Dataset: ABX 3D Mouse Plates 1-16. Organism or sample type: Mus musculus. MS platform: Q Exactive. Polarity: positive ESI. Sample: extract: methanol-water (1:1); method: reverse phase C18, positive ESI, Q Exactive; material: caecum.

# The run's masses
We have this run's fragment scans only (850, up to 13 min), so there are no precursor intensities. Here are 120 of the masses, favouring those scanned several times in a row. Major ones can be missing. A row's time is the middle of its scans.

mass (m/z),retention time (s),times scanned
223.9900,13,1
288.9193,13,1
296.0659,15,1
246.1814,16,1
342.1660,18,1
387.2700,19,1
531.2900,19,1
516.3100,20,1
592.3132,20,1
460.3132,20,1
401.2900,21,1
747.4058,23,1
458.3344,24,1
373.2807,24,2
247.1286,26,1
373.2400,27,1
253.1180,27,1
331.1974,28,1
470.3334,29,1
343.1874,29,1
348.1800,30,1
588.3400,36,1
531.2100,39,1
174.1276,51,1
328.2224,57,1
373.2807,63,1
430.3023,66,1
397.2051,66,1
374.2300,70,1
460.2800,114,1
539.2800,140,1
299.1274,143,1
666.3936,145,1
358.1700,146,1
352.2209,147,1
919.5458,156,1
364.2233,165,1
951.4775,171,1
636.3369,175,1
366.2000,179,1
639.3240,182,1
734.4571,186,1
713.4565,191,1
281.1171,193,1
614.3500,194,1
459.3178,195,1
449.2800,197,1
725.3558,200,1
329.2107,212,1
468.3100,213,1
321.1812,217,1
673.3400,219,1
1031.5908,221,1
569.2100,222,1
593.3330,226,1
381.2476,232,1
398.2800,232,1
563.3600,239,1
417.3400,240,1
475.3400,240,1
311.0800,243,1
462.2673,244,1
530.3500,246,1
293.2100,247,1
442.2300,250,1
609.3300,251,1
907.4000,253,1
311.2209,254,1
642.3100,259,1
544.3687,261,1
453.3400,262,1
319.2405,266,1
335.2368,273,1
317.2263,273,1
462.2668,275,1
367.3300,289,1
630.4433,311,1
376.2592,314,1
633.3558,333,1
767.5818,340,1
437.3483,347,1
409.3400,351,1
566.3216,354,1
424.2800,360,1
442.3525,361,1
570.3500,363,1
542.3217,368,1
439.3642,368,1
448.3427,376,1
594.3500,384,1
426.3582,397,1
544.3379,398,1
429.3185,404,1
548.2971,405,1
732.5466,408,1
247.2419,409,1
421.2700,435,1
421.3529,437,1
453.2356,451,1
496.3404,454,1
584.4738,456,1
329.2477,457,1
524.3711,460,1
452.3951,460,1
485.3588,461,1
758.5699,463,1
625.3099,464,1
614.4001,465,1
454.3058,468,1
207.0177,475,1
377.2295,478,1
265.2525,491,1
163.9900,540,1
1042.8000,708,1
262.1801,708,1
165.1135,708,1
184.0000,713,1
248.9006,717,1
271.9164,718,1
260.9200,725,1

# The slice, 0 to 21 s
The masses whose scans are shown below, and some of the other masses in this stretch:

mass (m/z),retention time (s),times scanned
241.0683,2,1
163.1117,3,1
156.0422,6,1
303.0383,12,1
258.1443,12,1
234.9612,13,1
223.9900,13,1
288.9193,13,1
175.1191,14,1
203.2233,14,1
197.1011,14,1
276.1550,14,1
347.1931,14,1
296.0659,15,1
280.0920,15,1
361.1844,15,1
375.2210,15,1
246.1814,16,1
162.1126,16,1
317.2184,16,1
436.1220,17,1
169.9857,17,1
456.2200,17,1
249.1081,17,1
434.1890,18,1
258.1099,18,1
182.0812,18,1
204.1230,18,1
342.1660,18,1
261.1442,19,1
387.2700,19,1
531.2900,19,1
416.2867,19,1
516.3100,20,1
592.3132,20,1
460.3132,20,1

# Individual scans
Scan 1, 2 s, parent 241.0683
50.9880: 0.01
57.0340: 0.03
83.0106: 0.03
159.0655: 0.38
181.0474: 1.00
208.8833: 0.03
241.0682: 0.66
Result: [M+Na]+ of C9H14O6: triacetin, CC(=O)OCC(COC(C)=O)OC(C)=O, or an isomer much like it.
Ranked candidates for C9H14O6 [M+Na]+:
triacetin, CC(=O)OCC(COC(C)=O)OC(C)=O, p=45%
something else, p=55%
Peaks:
241.0682: precursor
181.0474: C7H10NaO4+ loss of C2H4O2
159.0655: C7H11O4+ loss of C2H3NaO2

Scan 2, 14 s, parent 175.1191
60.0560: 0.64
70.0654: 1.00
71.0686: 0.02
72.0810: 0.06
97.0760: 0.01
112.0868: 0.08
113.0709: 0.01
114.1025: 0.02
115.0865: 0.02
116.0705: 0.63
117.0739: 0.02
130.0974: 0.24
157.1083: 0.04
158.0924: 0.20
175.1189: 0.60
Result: Putatively Arginine (C6H14N4O2, [M+H]+): N=C(N)NCCCC(N)C(=O)O.
Peaks:
175.1189: precursor
158.0924: C6H12N3O2+ loss of NH3
157.1083: C6H13N4O+ loss of H2O
130.0974: C5H12N3O+ loss of CH3NO
116.0705: C5H10NO2+ (*CCCC(N)C(=O)O)
115.0865: C5H11N2O+ loss of CH4N2O
114.1025: C5H12N3+ loss of CH3NO2
113.0709: C5H9N2O+ loss of CH6N2O
112.0868: C5H10N3+ loss of CH5NO2
72.0810: C4H10N+
70.0654: C4H8N+

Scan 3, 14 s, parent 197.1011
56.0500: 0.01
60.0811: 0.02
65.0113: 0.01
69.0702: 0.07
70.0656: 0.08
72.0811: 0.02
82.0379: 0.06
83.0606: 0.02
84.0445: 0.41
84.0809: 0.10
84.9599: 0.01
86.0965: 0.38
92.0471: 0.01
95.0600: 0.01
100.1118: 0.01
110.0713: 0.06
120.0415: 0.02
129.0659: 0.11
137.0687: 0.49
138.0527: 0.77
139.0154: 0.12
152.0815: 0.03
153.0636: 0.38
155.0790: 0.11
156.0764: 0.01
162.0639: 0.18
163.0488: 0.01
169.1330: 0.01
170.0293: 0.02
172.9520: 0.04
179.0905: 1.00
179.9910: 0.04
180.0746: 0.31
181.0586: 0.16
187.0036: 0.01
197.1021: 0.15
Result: Elutes with scan 2, and the two masses fit one molecule, C6H14N4O2, as [M+H]+ there and [M+Na]+ here. [M+Na]+ of C6H14N4O2. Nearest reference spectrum Arginine, N=C(N)NCCCC(N)C(=O)O; the fit is partial, so an isomer is as likely.
Peaks:
197.1021: precursor
180.0746: C6H11N3NaO2+ loss of NH3
179.0905: C6H12N4NaO+ loss of H2O
156.0764: C6H10N3O2+
155.0790: C5H12N2NaO2+ loss of CH2N2
138.0527: C5H9NNaO2+ loss of CH5N3
137.0687: C5H10N2NaO+ loss of CH4N2O
110.0713: C5H8N3+

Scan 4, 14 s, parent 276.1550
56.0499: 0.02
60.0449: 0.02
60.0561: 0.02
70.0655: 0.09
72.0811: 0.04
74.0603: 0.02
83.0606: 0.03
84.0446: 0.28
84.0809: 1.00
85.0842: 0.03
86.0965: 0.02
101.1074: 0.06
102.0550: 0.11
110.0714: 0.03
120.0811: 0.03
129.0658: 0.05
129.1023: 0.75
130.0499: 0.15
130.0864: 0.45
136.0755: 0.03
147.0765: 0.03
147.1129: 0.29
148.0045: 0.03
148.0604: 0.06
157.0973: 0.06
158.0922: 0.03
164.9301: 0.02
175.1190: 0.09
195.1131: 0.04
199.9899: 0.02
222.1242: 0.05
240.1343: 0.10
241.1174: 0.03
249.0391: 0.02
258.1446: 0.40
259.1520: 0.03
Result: Likely formula C11H21N3O5 ([M+H]+, ion C11H22N3O5+).
Ranked candidates for C11H21N3O5 [M+H]+:
H-Glu-Lys-OH, NCCCCC(NC(=O)C(N)CCC(=O)O)C(=O)O, p=44%
gamma-Glutamyllysine, NCCCCC(NC(=O)CCC(N)C(=O)O)C(=O)O, p=20%
lysylglutamic acid, NCCCCC(N)C(=O)NC(CCC(=O)O)C(=O)O, p=11%
something else, p=25%
Peaks:
258.1446: C11H20N3O4+ loss of H2O
240.1343: C11H18N3O3+ loss of 2 H2O
222.1242: C11H16N3O2+ loss of 3 H2O
157.0973: C7H13N2O2+
148.0604: C5H10NO4+
147.1129: C6H15N2O2+
130.0864: C6H12NO2+
130.0499: C5H8NO3+
129.1023: C6H13N2O+
129.0658: C5H9N2O2+
102.0550: C4H8NO2+
101.1074: C5H13N2+
84.0809: C5H10N+
84.0446: C4H6NO+
72.0811: C4H10N+
70.0655: C4H8N+

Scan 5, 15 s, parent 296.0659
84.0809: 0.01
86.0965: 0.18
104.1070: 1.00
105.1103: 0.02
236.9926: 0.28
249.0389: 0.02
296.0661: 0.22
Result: Glycero-3-phosphocholine, C[N+](C)(C)CCOP(=O)([O-])OCC(O)CO; C8H20NO6P, [M+K]+. No standard was run.
Ranked candidates for C8H20NO6P [M+K]+:
Glycero-3-phosphocholine, C[N+](C)(C)CCOP(=O)([O-])OCC(O)CO, p=95%
something else, p=5%
Peaks:
296.0661: precursor
236.9926: C5H11KO6P+ (*CCOP(=O)([O-])OCC(O)CO)
104.1070: C5H14NO+ choline
86.0965: C5H12N+

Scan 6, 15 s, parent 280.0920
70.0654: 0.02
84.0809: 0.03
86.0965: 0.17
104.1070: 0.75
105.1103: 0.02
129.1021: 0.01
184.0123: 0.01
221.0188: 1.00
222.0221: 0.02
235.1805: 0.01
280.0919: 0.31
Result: Appears at about the same time as scan 5, and the two masses fit one molecule, C8H20NO6P, as [M+K]+ there and [M+Na]+ here. Glycero-3-phosphocholine, C[N+](C)(C)CCOP(=O)([O-])OCC(O)CO; C8H20NO6P, [M+Na]+. No standard was run. Likely class: Glycerophospholipids.
Ranked candidates for C8H20NO6P [M+Na]+:
Glycero-3-phosphocholine, C[N+](C)(C)CCOP(=O)([O-])OCC(O)CO, p=98%
something else, p=2%
Peaks:
280.0919: precursor
221.0188: C5H11NaO6P+ (*CCOP(=O)([O-])OCC(O)CO)
104.1070: C5H14NO+ choline
86.0965: C5H12N+

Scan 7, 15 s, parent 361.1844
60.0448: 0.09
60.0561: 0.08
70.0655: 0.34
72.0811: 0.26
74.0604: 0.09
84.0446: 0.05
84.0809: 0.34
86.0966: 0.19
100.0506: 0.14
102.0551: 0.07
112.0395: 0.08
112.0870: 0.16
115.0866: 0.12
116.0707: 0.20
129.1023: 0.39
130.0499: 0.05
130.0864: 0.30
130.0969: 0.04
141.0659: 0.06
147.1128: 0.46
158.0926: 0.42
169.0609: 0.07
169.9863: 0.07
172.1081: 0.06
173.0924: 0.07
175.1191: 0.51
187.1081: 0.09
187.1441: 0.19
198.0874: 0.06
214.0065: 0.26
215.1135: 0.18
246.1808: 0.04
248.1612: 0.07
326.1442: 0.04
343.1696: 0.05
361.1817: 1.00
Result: Likely formula C13H24N6O6 ([M+H]+, ion C13H25N6O6+).
Peaks:
361.1817: precursor
248.1612: C10H22N3O4+
246.1808: C11H24N3O3+
215.1135: C8H15N4O3+
198.0874: C8H12N3O3+
187.1441: C9H19N2O2+
187.1081: C8H15N2O3+
175.1191: C6H15N4O2+
173.0924: C7H13N2O3+
172.1081: C7H14N3O2+
169.0609: C7H9N2O3+
158.0926: C6H12N3O2+
147.1128: C6H15N2O2+
141.0659: C6H9N2O2+
130.0969: C5H12N3O+
130.0864: C6H12NO2+
130.0499: C5H8NO3+
129.1023: C6H13N2O+
116.0707: C5H10NO2+
115.0866: C5H11N2O+
112.0870: C5H10N3+
112.0395: C5H6NO2+
102.0551: C4H8NO2+
100.0506: C3H6N3O+
86.0966: C5H12N+
84.0809: C5H10N+
84.0446: C4H6NO+
74.0604: C3H8NO+
72.0811: C4H10N+
70.0655: C4H8N+
60.0448: C2H6NO+

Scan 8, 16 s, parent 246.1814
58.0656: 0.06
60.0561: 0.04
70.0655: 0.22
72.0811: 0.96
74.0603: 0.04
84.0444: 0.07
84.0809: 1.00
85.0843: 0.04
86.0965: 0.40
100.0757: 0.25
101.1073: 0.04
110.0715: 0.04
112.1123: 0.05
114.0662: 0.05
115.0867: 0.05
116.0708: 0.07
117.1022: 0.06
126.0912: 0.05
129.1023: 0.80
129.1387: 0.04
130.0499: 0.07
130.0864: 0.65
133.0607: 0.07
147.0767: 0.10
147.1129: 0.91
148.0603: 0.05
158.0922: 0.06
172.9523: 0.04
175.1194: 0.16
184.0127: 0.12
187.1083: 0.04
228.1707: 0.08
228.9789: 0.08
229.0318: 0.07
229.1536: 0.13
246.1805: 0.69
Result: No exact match. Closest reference: Lysyl-Isoleucine, CCC(C)C(NC(=O)C(N)CCCCN)C(=O)O ([M+H]+ 260.1969), shifted by -14.0157 (-CH2). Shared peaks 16, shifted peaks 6. Formula C11H23N3O3, [M+H]+. The link is tentative.
Peaks:
246.1805: precursor
228.1707: C11H22N3O2+ loss of H2O
147.1129: C6H15N2O2+ loss of C5H9NO
147.0767: C5H11N2O3+ loss of C6H13N
133.0607: C4H9N2O3+
130.0864: C6H12NO2+
130.0499: C5H8NO3+
129.1023: C6H13N2O+
116.0708: C5H10NO2+
115.0867: C5H11N2O+
101.1073: C5H13N2+
100.0757: C5H10NO+
86.0965: C5H12N+
84.0809: C5H10N+
84.0444: C4H6NO+
74.0603: C3H8NO+
72.0811: C4H10N+
70.0655: C4H8N+
58.0656: C3H8N+

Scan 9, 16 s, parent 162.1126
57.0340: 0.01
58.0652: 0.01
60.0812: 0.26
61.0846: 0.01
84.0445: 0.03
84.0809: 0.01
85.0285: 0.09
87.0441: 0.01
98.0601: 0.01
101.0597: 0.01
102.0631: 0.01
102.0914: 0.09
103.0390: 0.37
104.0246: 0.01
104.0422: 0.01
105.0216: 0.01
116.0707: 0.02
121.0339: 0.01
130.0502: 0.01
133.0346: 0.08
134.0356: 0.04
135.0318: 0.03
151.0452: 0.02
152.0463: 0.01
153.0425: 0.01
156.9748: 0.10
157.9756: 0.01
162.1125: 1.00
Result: Ion formula C7H16NO3+; adduct and structure open.
Peaks:
162.1125: precursor
116.0707: C5H10NO2+ loss of C2H6O
103.0390: C4H7O3+ loss of C3H9N
102.0914: C5H12NO+ loss of C2H4O2
85.0285: C4H5O2+
84.0445: C4H6NO+
60.0812: C3H10N+

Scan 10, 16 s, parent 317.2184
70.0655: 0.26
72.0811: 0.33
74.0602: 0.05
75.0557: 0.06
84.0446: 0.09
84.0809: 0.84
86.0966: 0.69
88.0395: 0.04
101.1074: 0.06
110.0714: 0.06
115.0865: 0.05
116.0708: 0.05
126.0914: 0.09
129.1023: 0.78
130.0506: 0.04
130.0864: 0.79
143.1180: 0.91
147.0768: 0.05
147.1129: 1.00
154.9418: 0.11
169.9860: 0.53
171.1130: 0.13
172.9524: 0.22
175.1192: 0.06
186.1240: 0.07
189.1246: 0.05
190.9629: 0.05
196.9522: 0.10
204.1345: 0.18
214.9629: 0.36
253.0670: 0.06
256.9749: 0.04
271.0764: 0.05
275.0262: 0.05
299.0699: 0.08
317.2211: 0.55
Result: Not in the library, but it fragments like isoleucylisoleucyllysine (CCC(C)C(N)C(=O)NC(C(=O)NC(CCCCN)C(=O)O)C(C)CC) offset by -56.0626 = -C4H8. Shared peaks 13, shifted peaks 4. Formula C14H28N4O4, [M+H]+. Treat the relationship as a lead only.
Peaks:
317.2211: precursor
204.1345: C8H18N3O3+
186.1240: C8H16N3O2+
171.1130: C8H15N2O2+
147.1129: C6H15N2O2+
143.1180: C7H15N2O+
130.0864: C6H12NO2+
130.0506: C5H8NO3+
129.1023: C6H13N2O+
116.0708: C5H10NO2+
110.0714: C5H8N3+
101.1074: C5H13N2+
86.0966: C5H12N+
84.0809: C5H10N+
84.0446: C4H6NO+
74.0602: C3H8NO+
72.0811: C4H10N+
70.0655: C4H8N+

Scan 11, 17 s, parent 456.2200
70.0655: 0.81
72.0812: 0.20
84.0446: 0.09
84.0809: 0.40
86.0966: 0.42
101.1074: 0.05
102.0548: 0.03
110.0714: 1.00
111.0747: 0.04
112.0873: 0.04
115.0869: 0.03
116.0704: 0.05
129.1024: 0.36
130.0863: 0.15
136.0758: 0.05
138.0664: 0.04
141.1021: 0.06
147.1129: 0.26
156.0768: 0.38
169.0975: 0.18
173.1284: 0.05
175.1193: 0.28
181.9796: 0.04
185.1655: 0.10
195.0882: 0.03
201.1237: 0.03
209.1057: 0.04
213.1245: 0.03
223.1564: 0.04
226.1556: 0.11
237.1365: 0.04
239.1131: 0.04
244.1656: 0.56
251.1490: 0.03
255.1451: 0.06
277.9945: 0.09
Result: Low-mass fragments fit 169.0975 C8H13N2O2+, 156.0768 C6H10N3O2+, 147.1129 C6H15N2O2+, 136.0758 C8H10NO+, 130.0863 C6H12NO2+, 129.1024 C6H13N2O+, 116.0704 C5H10NO2+, 110.0714 C5H8N3+, 86.0966 C5H12N+, 84.0809 C5H10N+, 84.0446 C4H6NO+, 72.0812 C4H10N+, 70.0655 C4H8N+. Possible markers: 110.0714 (histidine immonium), 86.0966 (leucine or isoleucine immonium), 84.0809 (lysine or pipecolate immonium).

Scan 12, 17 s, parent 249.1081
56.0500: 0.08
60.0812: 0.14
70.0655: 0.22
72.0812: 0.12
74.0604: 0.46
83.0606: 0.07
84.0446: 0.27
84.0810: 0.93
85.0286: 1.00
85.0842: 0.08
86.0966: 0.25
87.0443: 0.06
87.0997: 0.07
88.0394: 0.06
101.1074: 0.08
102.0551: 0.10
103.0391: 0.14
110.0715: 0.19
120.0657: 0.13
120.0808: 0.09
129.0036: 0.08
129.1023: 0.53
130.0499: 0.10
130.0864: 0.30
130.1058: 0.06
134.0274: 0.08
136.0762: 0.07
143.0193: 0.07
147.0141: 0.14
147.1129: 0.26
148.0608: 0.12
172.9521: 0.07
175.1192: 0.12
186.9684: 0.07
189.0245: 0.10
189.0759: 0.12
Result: Likely formula C9H16N2O6 ([M+H]+, ion C9H17N2O6+).
Peaks:
189.0759: C8H13O5+ loss of CH4N2O
148.0608: C5H10NO4+
147.1129: C6H15N2O2+
136.0762: C8H10NO+
130.0864: C6H12NO2+
130.0499: C5H8NO3+
129.1023: C6H13N2O+
120.0808: C8H10N+
120.0657: C4H10NO3+
103.0391: C4H7O3+
102.0551: C4H8NO2+
101.1074: C5H13N2+
88.0394: C3H6NO2+
87.0443: C4H7O2+
86.0966: C5H12N+
85.0286: C4H5O2+
84.0810: C5H10N+
84.0446: C4H6NO+
83.0606: C4H7N2+
74.0604: C3H8NO+
72.0812: C4H10N+
70.0655: C4H8N+
60.0812: C3H10N+
56.0500: C3H6N+

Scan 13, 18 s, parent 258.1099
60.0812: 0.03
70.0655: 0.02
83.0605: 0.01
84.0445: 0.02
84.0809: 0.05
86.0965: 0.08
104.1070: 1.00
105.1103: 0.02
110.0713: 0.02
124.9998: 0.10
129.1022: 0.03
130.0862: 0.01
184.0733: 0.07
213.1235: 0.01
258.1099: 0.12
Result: Elutes with scan 5, and the two masses fit one molecule, C8H20NO6P, as [M+K]+ there and [M+H]+ here. Going by this scan only: Level 2: Glycero-3-phosphocholine | C8H21NO6P | [M]+ | C[N+](C)(C)CCOP(=O)(O)OCC(O)CO.
Peaks:
258.1099: precursor
184.0733: C5H15NO4P+ loss of C3H6O2
124.9998: C2H6O4P+
104.1070: C5H14NO+
86.0965: C5H12N+
60.0812: C3H10N+

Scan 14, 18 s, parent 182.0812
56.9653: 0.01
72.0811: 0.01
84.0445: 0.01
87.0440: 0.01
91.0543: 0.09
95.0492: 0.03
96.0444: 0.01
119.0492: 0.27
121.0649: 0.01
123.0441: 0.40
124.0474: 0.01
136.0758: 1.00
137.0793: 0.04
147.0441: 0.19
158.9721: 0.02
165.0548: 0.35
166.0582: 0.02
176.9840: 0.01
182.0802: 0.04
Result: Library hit: Tyrosine; C9H11NO3; [M+H]+; c1cc(CC(N)C(=O)O)ccc1O.
Peaks:
182.0802: precursor
165.0548: C9H9O3+ loss of NH3
147.0441: C9H7O2+ loss of H2O + NH3
136.0758: C8H10NO+ loss of CH2O2
123.0441: C7H7O2+ loss of C2H5NO
119.0492: C8H7O+ loss of CH5NO2
95.0492: C6H7O+ loss of C3H5NO2
91.0543: C7H7+ loss of C2H5NO3

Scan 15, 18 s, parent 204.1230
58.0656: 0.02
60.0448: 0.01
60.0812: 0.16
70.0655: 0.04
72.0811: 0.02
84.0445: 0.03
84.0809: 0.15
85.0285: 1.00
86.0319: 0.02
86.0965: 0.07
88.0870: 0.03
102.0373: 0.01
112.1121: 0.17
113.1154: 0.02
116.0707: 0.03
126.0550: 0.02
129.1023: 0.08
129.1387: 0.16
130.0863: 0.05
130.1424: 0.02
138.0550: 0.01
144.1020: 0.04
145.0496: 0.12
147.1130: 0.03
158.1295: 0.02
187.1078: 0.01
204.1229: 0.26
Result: Ion formula C9H18NO4+; adduct and structure open.
Peaks:
204.1229: precursor
145.0496: C6H9O4+ loss of C3H9N
130.0863: C6H12NO2+ loss of C3H6O2
112.1121: C7H14N+ loss of C2H4O4
86.0965: C5H12N+
85.0285: C4H5O2+
84.0809: C5H10N+
70.0655: C4H8N+
60.0812: C3H10N+

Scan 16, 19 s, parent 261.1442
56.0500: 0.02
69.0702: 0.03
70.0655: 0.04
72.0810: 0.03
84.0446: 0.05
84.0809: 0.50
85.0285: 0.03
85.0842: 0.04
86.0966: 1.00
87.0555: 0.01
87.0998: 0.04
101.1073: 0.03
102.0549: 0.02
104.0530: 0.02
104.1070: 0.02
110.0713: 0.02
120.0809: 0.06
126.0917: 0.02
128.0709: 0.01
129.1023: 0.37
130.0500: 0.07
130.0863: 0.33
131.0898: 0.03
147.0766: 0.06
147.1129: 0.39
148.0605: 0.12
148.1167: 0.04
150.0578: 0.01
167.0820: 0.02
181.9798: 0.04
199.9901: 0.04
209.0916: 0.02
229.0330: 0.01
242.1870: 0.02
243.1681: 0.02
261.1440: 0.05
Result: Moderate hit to Leu-Glu, CC(C)CC(N)C(=O)NC(CCC(=O)O)C(=O)O; C11H20N2O5 as [M+H]+. The formula is firmer than the structure.
Peaks:
261.1440: precursor
148.0605: C5H10NO4+
147.1129: C6H15N2O2+
147.0766: C5H11N2O3+
130.0863: C6H12NO2+
130.0500: C5H8NO3+
129.1023: C6H13N2O+
102.0549: C4H8NO2+
86.0966: C5H12N+
85.0285: C4H5O2+
84.0809: C5H10N+
84.0446: C4H6NO+
72.0810: C4H10N+
70.0655: C4H8N+
69.0702: C5H9+

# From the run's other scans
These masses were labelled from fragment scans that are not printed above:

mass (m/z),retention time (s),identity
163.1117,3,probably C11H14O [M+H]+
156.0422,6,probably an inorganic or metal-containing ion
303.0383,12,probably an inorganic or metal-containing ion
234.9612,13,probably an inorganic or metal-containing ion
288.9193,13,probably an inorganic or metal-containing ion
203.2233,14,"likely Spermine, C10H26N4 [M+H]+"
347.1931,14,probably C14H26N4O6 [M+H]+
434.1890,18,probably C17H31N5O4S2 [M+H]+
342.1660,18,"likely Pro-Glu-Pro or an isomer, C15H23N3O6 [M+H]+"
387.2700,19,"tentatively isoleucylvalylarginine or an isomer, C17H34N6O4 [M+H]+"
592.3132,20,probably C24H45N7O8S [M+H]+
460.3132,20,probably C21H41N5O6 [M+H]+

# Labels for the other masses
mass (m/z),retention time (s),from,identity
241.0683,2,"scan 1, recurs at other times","triacetin or an isomer, C9H14O6 [M+Na]+ (perhaps background, or a peak's tail)"
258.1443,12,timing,probably [M+H-H2O]+ of the molecule that gives 276.1550 (C11H21N3O5)
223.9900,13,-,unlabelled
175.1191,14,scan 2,"putatively Arginine, C6H14N4O2 [M+H]+"
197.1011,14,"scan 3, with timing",probably [M+Na]+ of the molecule that gives 175.1191 (putatively Arginine)
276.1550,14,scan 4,probably C11H21N3O5 [M+H]+
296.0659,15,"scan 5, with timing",probably [M+K]+ of the molecule that gives 280.0920 (Glycero-3-phosphocholine)
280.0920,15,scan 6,"Glycero-3-phosphocholine, C8H20NO6P [M+Na]+"
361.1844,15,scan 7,probably C13H24N6O6 [M+H]+
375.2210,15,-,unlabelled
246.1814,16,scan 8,probably C11H23N3O3 [M+H]+
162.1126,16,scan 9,C7H16NO3+
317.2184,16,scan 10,probably C14H28N4O4 [M+H]+
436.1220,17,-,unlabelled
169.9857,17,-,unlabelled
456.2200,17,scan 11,unlabelled
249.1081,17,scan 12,probably C9H16N2O6 [M+H]+
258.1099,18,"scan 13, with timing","putatively Glycero-3-phosphocholine, C8H21NO6P [M]+, though it may just be [M+H]+ of the molecule that gives 280.0920 (Glycero-3-phosphocholine)"
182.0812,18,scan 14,"putatively Tyrosine, C9H11NO3 [M+H]+"
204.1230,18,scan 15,C9H18NO4+
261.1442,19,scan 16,"tentatively Leu-Glu or an isomer, C11H20N2O5 [M+H]+"
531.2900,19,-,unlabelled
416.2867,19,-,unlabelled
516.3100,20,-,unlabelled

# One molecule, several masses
- At 14 s, 2 masses probably come from one molecule, putatively Arginine (C6H14N4O2): 175.1191 [M+H]+ and 197.1011 [M+Na]+.
- At 14 s, 2 masses probably come from one molecule, C11H21N3O5: 276.1550 [M+H]+ and 258.1443 [M+H-H2O]+.
- At 15 s, 2 masses probably come from one molecule, Glycero-3-phosphocholine (C8H20NO6P): 280.0920 [M+Na]+ and 296.0659 [M+K]+.